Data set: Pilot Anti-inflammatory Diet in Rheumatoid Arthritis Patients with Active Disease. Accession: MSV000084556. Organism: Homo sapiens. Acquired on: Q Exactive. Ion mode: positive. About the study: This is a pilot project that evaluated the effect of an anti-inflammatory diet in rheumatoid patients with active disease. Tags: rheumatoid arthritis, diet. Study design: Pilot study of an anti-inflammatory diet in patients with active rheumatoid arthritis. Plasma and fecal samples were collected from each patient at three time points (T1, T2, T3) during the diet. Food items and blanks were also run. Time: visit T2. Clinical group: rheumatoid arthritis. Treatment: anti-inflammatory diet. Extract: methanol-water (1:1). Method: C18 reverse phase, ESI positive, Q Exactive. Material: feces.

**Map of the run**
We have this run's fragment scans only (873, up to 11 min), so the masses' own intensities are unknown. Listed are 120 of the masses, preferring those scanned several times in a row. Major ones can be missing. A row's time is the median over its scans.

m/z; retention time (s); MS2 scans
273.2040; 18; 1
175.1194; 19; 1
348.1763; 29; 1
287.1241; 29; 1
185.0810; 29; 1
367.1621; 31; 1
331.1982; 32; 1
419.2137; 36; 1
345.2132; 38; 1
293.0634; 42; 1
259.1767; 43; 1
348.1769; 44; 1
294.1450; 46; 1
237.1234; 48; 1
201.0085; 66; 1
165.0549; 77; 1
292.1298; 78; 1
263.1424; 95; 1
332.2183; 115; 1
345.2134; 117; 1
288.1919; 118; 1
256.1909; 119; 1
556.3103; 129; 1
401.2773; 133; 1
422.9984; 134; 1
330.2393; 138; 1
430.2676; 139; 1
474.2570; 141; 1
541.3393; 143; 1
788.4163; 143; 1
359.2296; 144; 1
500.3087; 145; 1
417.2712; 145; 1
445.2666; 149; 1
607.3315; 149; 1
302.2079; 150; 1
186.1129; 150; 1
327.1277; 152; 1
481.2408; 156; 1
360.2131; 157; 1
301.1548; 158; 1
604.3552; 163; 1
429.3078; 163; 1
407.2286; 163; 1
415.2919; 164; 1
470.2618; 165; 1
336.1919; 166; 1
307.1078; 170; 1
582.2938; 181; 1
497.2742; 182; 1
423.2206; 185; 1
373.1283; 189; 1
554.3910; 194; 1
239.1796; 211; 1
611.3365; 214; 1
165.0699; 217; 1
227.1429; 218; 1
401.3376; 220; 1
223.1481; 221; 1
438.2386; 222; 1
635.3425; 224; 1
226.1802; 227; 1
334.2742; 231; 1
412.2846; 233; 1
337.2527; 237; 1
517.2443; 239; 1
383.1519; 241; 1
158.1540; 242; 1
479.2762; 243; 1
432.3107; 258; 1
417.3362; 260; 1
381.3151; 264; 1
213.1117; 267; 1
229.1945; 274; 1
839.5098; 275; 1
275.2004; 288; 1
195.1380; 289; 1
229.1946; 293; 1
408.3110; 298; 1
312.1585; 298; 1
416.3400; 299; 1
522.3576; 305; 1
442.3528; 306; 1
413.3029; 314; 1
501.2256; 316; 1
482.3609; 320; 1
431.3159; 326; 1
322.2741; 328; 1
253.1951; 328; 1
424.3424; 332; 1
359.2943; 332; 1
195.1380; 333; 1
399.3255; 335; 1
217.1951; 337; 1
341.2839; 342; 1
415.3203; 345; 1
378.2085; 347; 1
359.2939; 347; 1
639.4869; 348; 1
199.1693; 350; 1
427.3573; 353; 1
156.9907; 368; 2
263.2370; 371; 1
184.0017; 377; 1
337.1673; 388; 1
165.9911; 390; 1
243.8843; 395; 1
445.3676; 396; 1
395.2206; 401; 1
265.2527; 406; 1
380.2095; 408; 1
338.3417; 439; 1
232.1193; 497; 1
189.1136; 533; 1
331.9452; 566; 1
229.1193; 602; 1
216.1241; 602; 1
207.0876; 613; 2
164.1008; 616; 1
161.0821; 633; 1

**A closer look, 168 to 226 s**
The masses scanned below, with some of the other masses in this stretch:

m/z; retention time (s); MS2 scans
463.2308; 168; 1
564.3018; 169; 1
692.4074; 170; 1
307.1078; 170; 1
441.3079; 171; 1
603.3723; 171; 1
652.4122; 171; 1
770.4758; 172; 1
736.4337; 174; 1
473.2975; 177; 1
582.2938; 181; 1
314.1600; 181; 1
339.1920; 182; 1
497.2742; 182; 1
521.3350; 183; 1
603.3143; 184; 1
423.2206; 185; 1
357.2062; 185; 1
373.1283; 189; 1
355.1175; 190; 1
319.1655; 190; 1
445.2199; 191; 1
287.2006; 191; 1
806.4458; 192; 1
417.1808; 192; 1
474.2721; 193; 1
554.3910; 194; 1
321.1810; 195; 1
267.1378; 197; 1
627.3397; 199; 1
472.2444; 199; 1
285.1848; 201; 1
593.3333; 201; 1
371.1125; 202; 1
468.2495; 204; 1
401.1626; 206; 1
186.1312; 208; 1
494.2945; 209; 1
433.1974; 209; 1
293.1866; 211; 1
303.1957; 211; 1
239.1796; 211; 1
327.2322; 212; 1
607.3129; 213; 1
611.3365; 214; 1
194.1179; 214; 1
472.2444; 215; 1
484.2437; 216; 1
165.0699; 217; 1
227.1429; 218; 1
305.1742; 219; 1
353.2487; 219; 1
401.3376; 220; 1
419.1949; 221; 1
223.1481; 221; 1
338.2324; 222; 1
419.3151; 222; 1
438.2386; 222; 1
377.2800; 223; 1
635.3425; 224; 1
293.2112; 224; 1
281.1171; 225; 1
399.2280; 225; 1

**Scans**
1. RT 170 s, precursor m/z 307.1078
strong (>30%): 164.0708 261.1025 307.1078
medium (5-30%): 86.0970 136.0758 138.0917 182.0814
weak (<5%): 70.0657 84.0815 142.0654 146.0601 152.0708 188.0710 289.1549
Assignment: The ion is C18H15N2O3+.
Assigned peaks: 70.0657: C4H8N+; 136.0758: C8H10NO+ (C10H5NO2 lost); 142.0654: C10H8N+ (C8H7NO3 lost); 146.0601: C9H8NO+ (C9H7NO2 lost); 152.0708: C8H10NO2+ (C10H5NO lost); 164.0708: C9H10NO2+ (C9H5NO lost); 188.0710: C11H10NO2+ (C7H5NO lost); 261.1025: C17H13N2O+ (CH2O2 lost); 307.1078: C18H15N2O3+ (precursor)

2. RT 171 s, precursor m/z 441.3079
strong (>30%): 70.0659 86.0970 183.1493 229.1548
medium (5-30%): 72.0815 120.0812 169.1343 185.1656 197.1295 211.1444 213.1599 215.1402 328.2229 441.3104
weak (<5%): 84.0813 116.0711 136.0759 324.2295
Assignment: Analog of diprotin A (CCC(C)C(N)C(=O)N1CCCC1C(=O)NC(C(=O)O)C(C)CC); mass difference +99.0684, +C5H9NO. Likely C22H40N4O5, observed as [M+H]+. Probably a valine-size residue added; the site is not known. The formula is firmer than the structure.
Assigned peaks: 70.0659: C4H8N+; 72.0815: C4H10N+; 84.0813: C5H10N+; 86.0970: C5H12N+; 116.0711: C5H10NO2+; 169.1343: C9H17N2O+; 183.1493: C10H19N2O+; 185.1656: C10H21N2O+; 197.1295: C10H17N2O2+; 211.1444: C11H19N2O2+; 215.1402: C10H19N2O3+; 229.1548: C11H21N2O3+; 328.2229: C16H30N3O4+ (C6H11NO lost); 441.3104: C22H41N4O5+ (precursor)

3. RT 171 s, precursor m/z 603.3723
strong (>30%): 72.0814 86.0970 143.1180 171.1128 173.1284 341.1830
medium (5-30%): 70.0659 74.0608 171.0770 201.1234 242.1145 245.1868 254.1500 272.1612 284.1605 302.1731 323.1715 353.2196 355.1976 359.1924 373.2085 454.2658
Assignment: Ion C27H51N6O9+, likely [M+H]+ of C27H50N6O9; structure open. Likely class: Carboxylic acids and derivatives.
Assigned peaks: 70.0659: C4H8N+; 72.0814: C4H10N+; 74.0608: C3H8NO+; 86.0970: C5H12N+; 143.1180: C7H15N2O+; 171.0770: C7H11N2O3+; 171.1128: C8H15N2O2+; 173.1284: C8H17N2O2+; 201.1234: C9H17N2O3+; 242.1145: C10H16N3O4+; 245.1868: C12H25N2O3+; 254.1500: C12H20N3O3+; 272.1612: C12H22N3O4+; 284.1605: C13H22N3O4+; 353.2196: C17H29N4O4+; 359.1924: C15H27N4O6+; 373.2085: C16H29N4O6+; 454.2658: C21H36N5O6+ (C6H15NO3 lost)

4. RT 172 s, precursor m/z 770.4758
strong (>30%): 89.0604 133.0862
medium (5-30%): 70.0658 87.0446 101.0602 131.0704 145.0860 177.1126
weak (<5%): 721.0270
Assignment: Ion C33H72NO18+, likely [M+NH4]+ of C33H68O18; structure open.
Assigned peaks: 87.0446: C4H7O2+; 89.0604: C4H9O2+; 101.0602: C5H9O2+; 131.0704: C6H11O3+; 133.0862: C6H13O3+; 145.0860: C7H13O3+; 177.1126: C8H17O4+
Possible structures for C33H68O18 [M+NH4]+ (probability): OCCOCCOCCOCCOCCOCC(COCCOCCOCCOCCOCCO)OCCOCCOCCOCCOCCO (0.13); other (0.87)

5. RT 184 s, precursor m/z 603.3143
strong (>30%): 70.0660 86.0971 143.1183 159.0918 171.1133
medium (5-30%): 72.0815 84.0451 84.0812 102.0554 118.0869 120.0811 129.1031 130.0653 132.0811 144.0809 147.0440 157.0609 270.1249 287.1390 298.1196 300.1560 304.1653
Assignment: Tentatively CC(C)CC(NC(=O)C(CCC(=O)O)NC(=O)CN)C(=O)NC(C(=O)NC(Cc1c[nH]c2ccccc12)C(=O)O)C(C)C or a related isomer (C29H42N6O8, [M+H]+).
Assigned peaks: 70.0660: C4H8N+; 72.0815: C4H10N+; 84.0451: C4H6NO+; 84.0812: C5H10N+; 86.0971: C5H12N+; 102.0554: C4H8NO2+; 118.0869: C5H12NO2+; 120.0811: C8H10N+; 129.1031: C6H13N2O+; 130.0653: C9H8N+; 132.0811: C9H10N+; 143.1183: C7H15N2O+; 144.0809: C10H10N+; 147.0440: C9H7O2+; 157.0609: C6H9N2O3+; 159.0918: C10H11N2+; 171.1133: C8H15N2O2+; 270.1249: C15H16N3O2+; 287.1390: C16H19N2O3+; 298.1196: C16H16N3O3+; 300.1560: C13H22N3O5+

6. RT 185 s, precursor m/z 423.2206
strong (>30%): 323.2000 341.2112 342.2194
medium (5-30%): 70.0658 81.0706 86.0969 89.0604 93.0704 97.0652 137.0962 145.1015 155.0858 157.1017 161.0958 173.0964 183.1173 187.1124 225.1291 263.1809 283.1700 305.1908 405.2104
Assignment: Losses from the precursor: H2O to 405.2104. By mass alone: 157.1017 C12H13+, 155.0858 C12H11+, 145.1015 C11H13+, 137.0962 C9H13O+, 97.0652 C6H9O+, 93.0704 C7H9+, 89.0604 C4H9O2+, 86.0969 C5H12N+, 81.0706 C6H9+, 70.0658 C4H8N+. Possible markers: 86.0969 (leucine or isoleucine immonium).

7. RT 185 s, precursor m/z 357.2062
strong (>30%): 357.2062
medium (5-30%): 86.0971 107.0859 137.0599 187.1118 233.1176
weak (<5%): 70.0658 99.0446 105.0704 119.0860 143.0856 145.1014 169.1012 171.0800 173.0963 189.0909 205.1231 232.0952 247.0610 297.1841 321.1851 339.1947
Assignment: Losses from the precursor: 2 H2O to 321.1851. By mass alone: 169.1012 C13H13+, 145.1014 C11H13+, 143.0856 C11H11+, 119.0860 C9H11+, 107.0859 C8H11+, 105.0704 C8H9+, 99.0446 C5H7O2+, 86.0971 C5H12N+, 70.0658 C4H8N+. Possible markers: 86.0971 (leucine or isoleucine immonium), 70.0658 (proline immonium).

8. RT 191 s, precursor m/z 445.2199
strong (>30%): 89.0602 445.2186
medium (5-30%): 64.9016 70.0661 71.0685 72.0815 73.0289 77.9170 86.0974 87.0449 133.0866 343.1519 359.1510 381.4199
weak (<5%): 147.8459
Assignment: By mass alone: 133.0866 C6H13O3+, 89.0602 C4H9O2+, 87.0449 C4H7O2+, 73.0289 C3H5O2+, 72.0815 C4H10N+. Possible markers: 133.0866 (polyethylene glycol unit), 89.0602 (polyethylene glycol unit).

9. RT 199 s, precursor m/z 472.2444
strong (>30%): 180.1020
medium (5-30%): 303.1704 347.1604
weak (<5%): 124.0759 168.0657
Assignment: Best ion formula, uncertain: C25H34N3O6+. This scan alone may not settle the call.
Assigned peaks: 124.0759: C7H10NO+; 168.0657: C8H10NO3+; 180.1020: C10H14NO2+; 303.1704: C17H23N2O3+ (C8H11NO3 lost); 347.1604: C18H23N2O5+ (C7H11NO lost)

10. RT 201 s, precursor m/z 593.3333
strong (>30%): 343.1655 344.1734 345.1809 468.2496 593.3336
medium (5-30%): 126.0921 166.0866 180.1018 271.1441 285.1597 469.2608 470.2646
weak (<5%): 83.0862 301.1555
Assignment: Ion C33H45N4O6+, likely [M+H]+ of C33H44N4O6; structure open.
Assigned peaks: 83.0862: C6H11+; 126.0921: C7H12NO+; 166.0866: C9H12NO2+; 180.1018: C10H14NO2+; 271.1441: C16H19N2O2+; 285.1597: C17H21N2O2+; 301.1555: C17H21N2O3+; 343.1655: C19H23N2O4+; 344.1734: C19H24N2O4+•; 345.1809: C19H25N2O4+; 468.2496: C26H34N3O5+ (C7H11NO lost); 469.2608: C28H37O6+ (C5H8N4 lost); 470.2646: C26H36N3O5+ (C7H9NO lost); 593.3336: C33H45N4O6+ (precursor)
Possible structures for C33H44N4O6 [M+H]+ (probability): CCC1=C(C)C(Cc2[nH]c(C=C3N=C(CC4NC(=O)C(C)C4CC)C(C)=C3CCC(=O)O)c(CCC(=O)O)c2C)NC1=O (in silico) (0.16); other (0.84)

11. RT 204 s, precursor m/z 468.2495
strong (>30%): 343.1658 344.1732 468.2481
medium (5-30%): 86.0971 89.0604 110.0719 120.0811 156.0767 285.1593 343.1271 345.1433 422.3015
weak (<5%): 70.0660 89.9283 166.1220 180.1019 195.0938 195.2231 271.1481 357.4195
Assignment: Best ion formula, uncertain: C26H34N3O5+. This spectrum alone may not be enough to confirm it.
Assigned peaks: 70.0660: C4H8N+; 86.0971: C5H12N+; 110.0719: C5H8N3+; 120.0811: C8H10N+; 156.0767: C6H10N3O2+; 180.1019: C10H14NO2+; 271.1481: C21H19+ (C5H15N3O5 lost); 285.1593: C17H21N2O2+ (C9H13NO3 lost); 343.1658: C19H23N2O4+ (C7H11NO lost); 344.1732: C19H24N2O4+•; 468.2481: C26H34N3O5+ (precursor)

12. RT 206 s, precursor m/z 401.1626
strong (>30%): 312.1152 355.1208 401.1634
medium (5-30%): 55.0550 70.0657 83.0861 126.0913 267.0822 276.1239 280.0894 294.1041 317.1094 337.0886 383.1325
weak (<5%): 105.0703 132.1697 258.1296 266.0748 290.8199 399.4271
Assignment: Ion C22H26ClN2O3+, likely [M+H]+ of C22H25ClN2O3; structure open.
Assigned peaks: 55.0550: C4H7+; 70.0657: C4H8N+; 83.0861: C6H11+; 105.0703: C8H9+; 126.0913: C7H12NO+; 266.0748: C17H13ClN+ (C5H13NO3 lost); 267.0822: C17H14ClN+•; 280.0894: C18H15ClN+ (C4H11NO3 lost); 294.1041: C19H17ClN+ (C3H9NO3 lost); 312.1152: C19H19ClNO+ (C3H7NO2 lost); 337.0886: C20H16ClNO2+•; 355.1208: C20H20ClN2O2+ (C2H6O lost); 401.1634: C22H26ClN2O3+ (precursor)
Possible structures for C22H25ClN2O3 [M+H]+ (probability): CCOC(=O)N1CCC(C2(O)c3ccc(Cl)cc3CCc3cccnc32)CC1 (0.29); CCOC(=O)N1CCC(C2c3ccc(Cl)cc3C(O)Cc3cccnc32)CC1 (0.09); CCOC(=O)N1CCC(O)(C2c3ccc(Cl)cc3CCc3cccnc32)CC1 (0.08); other (0.54)

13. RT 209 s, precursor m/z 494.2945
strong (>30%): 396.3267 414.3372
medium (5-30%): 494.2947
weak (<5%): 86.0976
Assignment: Best ion formula, uncertain: C27H44NO5S+.
Assigned peaks: 86.0976: C5H12N+; 396.3267: C27H42NO+ (H2O4S lost); 414.3372: C27H44NO2+ (SO3 lost); 494.2947: C27H44NO5S+ (precursor)

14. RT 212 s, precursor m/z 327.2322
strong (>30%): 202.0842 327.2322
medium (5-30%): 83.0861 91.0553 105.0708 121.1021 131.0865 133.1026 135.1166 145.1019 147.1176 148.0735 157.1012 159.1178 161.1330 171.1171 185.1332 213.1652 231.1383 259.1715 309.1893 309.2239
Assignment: The ion is C22H31O2+.
Assigned peaks: 83.0861: C6H11+; 91.0553: C7H7+; 105.0708: C8H9+; 121.1021: C9H13+; 131.0865: C10H11+ (C12H20O2 lost); 135.1166: C10H15+ (C12H16O2 lost); 145.1019: C11H13+ (C11H18O2 lost); 147.1176: C11H15+ (C11H16O2 lost); 157.1012: C12H13+ (C10H18O2 lost); 159.1178: C12H15+ (C10H16O2 lost); 161.1330: C12H17+ (C10H14O2 lost); 171.1171: C13H15+ (C9H16O2 lost); 185.1332: C14H17+ (C8H14O2 lost); 213.1652: C16H21+ (C6H10O2 lost); 231.1383: C15H19O2+ (C7H12 lost); 327.2322: C22H31O2+ (precursor)

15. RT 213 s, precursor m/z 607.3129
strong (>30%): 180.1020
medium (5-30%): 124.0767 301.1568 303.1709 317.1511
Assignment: Best ion formula, uncertain: C33H43N4O7+.
Assigned peaks: 124.0767: C7H10NO+; 180.1020: C10H14NO2+; 303.1709: C17H23N2O3+; 317.1511: C17H21N2O4+

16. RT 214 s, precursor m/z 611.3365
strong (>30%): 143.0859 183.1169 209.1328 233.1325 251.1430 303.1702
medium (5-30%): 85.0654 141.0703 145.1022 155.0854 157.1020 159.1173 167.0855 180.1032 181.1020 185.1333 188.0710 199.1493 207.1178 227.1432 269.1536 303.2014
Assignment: By mass alone: 159.1173 C12H15+, 157.1020 C12H13+, 155.0854 C12H11+, 145.1022 C11H13+, 143.0859 C11H11+, 141.0703 C11H9+, 85.0654 C5H9O+.

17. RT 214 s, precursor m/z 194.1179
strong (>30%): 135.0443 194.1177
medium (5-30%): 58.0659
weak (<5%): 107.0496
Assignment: [M]+ of C11H16NO2; best candidate, uncertain: (4-carboxyphenyl)methyl-trimethylazanium, C[N+](C)(C)Cc1ccc(C(=O)O)cc1.
Assigned peaks: 58.0659: C3H8N+ (C8H8O2 lost); 107.0496: C7H7O+ (C4H9NO lost); 135.0443: C8H7O2+ (C3H9N lost); 194.1177: C11H16NO2+ (precursor)
Possible structures for C11H16NO2 [M]+ (probability): (4-carboxyphenyl)methyl-trimethylazanium, C[N+](C)(C)Cc1ccc(C(=O)O)cc1 (0.58); (3-carboxyphenyl)methyl-trimethylazanium, C[N+](C)(C)Cc1cccc(C(=O)O)c1 (0.06); other (0.36)

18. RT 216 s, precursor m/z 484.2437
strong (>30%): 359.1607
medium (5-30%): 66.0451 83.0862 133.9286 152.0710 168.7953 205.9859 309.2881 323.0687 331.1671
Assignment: Ion C26H34N3O6+, likely [M+H]+ of C26H33N3O6; structure open.
Assigned peaks: 83.0862: C6H11+; 152.0710: C8H10NO2+; 331.1671: C18H23N2O4+ (C8H11NO2 lost); 359.1607: C19H23N2O5+ (C7H11NO lost)

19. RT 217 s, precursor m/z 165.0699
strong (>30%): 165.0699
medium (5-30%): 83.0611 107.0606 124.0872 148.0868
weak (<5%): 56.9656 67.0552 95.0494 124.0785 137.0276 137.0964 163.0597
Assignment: No annotation.

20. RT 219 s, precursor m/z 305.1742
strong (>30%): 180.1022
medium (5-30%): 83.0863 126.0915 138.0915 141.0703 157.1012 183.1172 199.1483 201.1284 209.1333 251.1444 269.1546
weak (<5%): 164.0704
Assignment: By mass alone: 157.1012 C12H13+, 141.0703 C11H9+, 138.0915 C8H12NO+, 126.0915 C7H12NO+, 83.0863 C6H11+.

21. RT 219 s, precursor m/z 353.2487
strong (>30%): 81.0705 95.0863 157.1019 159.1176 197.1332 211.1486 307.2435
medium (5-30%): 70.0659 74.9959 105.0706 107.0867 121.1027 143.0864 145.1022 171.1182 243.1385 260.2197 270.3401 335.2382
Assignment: Losses from the precursor: H2O to 335.2382, CH2O2 to 307.2435. By mass alone: 159.1176 C12H15+, 157.1019 C12H13+, 145.1022 C11H13+, 143.0864 C11H11+, 105.0706 C8H9+, 95.0863 C7H11+, 81.0705 C6H9+, 70.0659 C4H8N+. Possible markers: 70.0659 (proline immonium).

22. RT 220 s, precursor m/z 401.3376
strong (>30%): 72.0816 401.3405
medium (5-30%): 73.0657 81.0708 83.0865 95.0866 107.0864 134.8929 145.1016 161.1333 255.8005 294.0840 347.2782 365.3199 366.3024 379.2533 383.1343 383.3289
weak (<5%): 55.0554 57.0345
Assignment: Best ion formula, uncertain: C22H45N2O4+.
Assigned peaks: 55.0554: C4H7+; 57.0345: C3H5O+; 72.0816: C4H10N+; 73.0657: C4H9O+; 81.0708: C6H9+; 83.0865: C6H11+; 95.0866: C7H11+; 107.0864: C8H11+; 145.1016: C11H13+; 161.1333: C12H17+; 366.3024: C22H40NO3+ (H2O + NH3 lost); 383.3289: C22H43N2O3+ (H2O lost); 401.3405: C22H45N2O4+ (precursor)
Possible structures for C22H41NO4 [M+NH4]+ (probability): CCCCCCCCC=CCCCCCCCC(=O)NC(CO)C(=O)OC (0.08); 6-hydroxyhexyl 3-methyl-2-(undec-10-enoylamino)butanoate, C=CCCCCCCCCC(=O)NC(C(=O)OCCCCCCO)C(C)C (0.04); other (0.88)

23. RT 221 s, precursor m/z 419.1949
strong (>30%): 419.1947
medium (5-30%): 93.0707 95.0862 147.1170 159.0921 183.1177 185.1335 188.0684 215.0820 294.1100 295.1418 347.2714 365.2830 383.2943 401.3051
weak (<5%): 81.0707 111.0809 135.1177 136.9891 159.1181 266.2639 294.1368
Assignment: By mass alone: 159.0921 C10H11N2+, 147.1170 C11H15+, 135.1177 C10H15+, 111.0809 C7H11O+, 95.0862 C7H11+, 93.0707 C7H9+, 81.0707 C6H9+. Possible markers: 159.0921 (tryptophan immonium).

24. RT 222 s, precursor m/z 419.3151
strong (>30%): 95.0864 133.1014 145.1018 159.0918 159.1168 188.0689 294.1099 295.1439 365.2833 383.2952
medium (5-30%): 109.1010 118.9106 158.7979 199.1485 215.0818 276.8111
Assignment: Best ion formula, uncertain: C26H43O4+.
Assigned peaks: 95.0864: C7H11+; 109.1010: C8H13+; 133.1014: C10H13+; 145.1018: C11H13+; 159.1168: C12H15+; 199.1485: C15H19+; 365.2833: C26H37O+ (3 H2O lost); 383.2952: C26H39O2+ (2 H2O lost)

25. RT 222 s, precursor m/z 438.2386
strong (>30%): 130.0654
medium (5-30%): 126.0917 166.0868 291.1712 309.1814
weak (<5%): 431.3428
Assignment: Ion C25H32N3O4+, likely [M+H]+ of C25H31N3O4; structure open.
Assigned peaks: 126.0917: C7H12NO+; 130.0654: C9H8N+; 166.0868: C9H12NO2+; 291.1712: C16H23N2O3+ (C9H9NO lost); 309.1814: C16H25N2O4+ (C9H7N lost)

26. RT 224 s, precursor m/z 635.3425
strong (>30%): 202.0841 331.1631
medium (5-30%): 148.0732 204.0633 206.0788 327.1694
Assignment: Best ion formula, uncertain: C33H48N4NaO7+. This scan alone may not settle the call.
Assigned peaks: 148.0732: C7H11NNaO+; 202.0841: C10H13NNaO2+; 204.0633: C9H11NNaO3+; 206.0788: C9H13NNaO3+; 327.1694: C17H24N2NaO3+

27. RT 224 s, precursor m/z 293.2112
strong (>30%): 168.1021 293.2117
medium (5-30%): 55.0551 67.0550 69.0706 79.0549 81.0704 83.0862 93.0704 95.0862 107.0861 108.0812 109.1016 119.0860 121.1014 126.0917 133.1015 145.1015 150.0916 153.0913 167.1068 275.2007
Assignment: The ion is C18H29O3+.

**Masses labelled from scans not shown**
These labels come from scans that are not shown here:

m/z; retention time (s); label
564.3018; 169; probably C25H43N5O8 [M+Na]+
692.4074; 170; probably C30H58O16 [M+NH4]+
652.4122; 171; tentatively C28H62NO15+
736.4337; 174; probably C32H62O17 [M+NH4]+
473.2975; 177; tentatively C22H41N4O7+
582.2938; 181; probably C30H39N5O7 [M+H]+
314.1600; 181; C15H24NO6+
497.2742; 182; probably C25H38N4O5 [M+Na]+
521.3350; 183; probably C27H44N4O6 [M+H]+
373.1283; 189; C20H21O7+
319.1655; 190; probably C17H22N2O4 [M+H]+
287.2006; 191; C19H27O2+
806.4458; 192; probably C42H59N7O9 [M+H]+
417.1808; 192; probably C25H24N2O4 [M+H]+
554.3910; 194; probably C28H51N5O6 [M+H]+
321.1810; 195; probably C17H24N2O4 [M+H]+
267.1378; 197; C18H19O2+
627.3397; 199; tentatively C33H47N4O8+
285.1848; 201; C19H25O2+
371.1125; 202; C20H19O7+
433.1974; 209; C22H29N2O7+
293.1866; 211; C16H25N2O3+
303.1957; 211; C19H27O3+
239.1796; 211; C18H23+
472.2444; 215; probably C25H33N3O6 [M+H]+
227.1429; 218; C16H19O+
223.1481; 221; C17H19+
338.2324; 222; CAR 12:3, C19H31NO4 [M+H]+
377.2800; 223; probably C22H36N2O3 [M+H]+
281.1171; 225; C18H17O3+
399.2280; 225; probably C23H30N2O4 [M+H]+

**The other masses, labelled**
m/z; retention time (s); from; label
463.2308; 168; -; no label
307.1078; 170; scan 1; C18H15N2O3+
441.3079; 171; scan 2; probably C22H40N4O5 [M+H]+
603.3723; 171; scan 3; probably C27H50N6O9 [M+H]+
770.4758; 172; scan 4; probably C33H68O18 [M+NH4]+
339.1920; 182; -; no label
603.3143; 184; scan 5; tentatively CC(C)CC(NC(=O)C(CCC(=O)O)NC(=O)CN)C(=O)NC(C(=O)NC(Cc1c[nH]c2ccccc12)C(=O)O)C(C)C or an isomer, C29H42N6O8 [M+H]+
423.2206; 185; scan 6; no label
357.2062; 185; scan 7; no label
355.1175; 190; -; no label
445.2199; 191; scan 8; no label
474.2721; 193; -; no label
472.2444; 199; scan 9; tentatively C25H34N3O6+
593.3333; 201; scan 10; probably C33H44N4O6 [M+H]+
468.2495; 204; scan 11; tentatively C26H34N3O5+
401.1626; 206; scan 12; probably C22H25ClN2O3 [M+H]+
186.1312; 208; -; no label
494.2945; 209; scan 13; tentatively C27H44NO5S+
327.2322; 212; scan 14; C22H31O2+
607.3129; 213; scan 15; tentatively C33H43N4O7+
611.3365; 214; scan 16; no label
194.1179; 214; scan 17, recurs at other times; tentatively (4-carboxyphenyl)methyl-trimethylazanium, C11H16NO2 [M]+, usually a lab contaminant (perhaps background, or a peak's tail)
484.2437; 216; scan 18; probably C26H33N3O6 [M+H]+
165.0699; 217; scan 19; no label
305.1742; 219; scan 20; no label
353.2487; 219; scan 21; no label
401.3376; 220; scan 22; tentatively C22H45N2O4+
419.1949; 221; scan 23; no label
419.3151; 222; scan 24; tentatively C26H43O4+
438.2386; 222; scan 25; probably C25H31N3O4 [M+H]+
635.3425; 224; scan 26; tentatively C33H48N4NaO7+
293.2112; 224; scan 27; probably C18H29O3+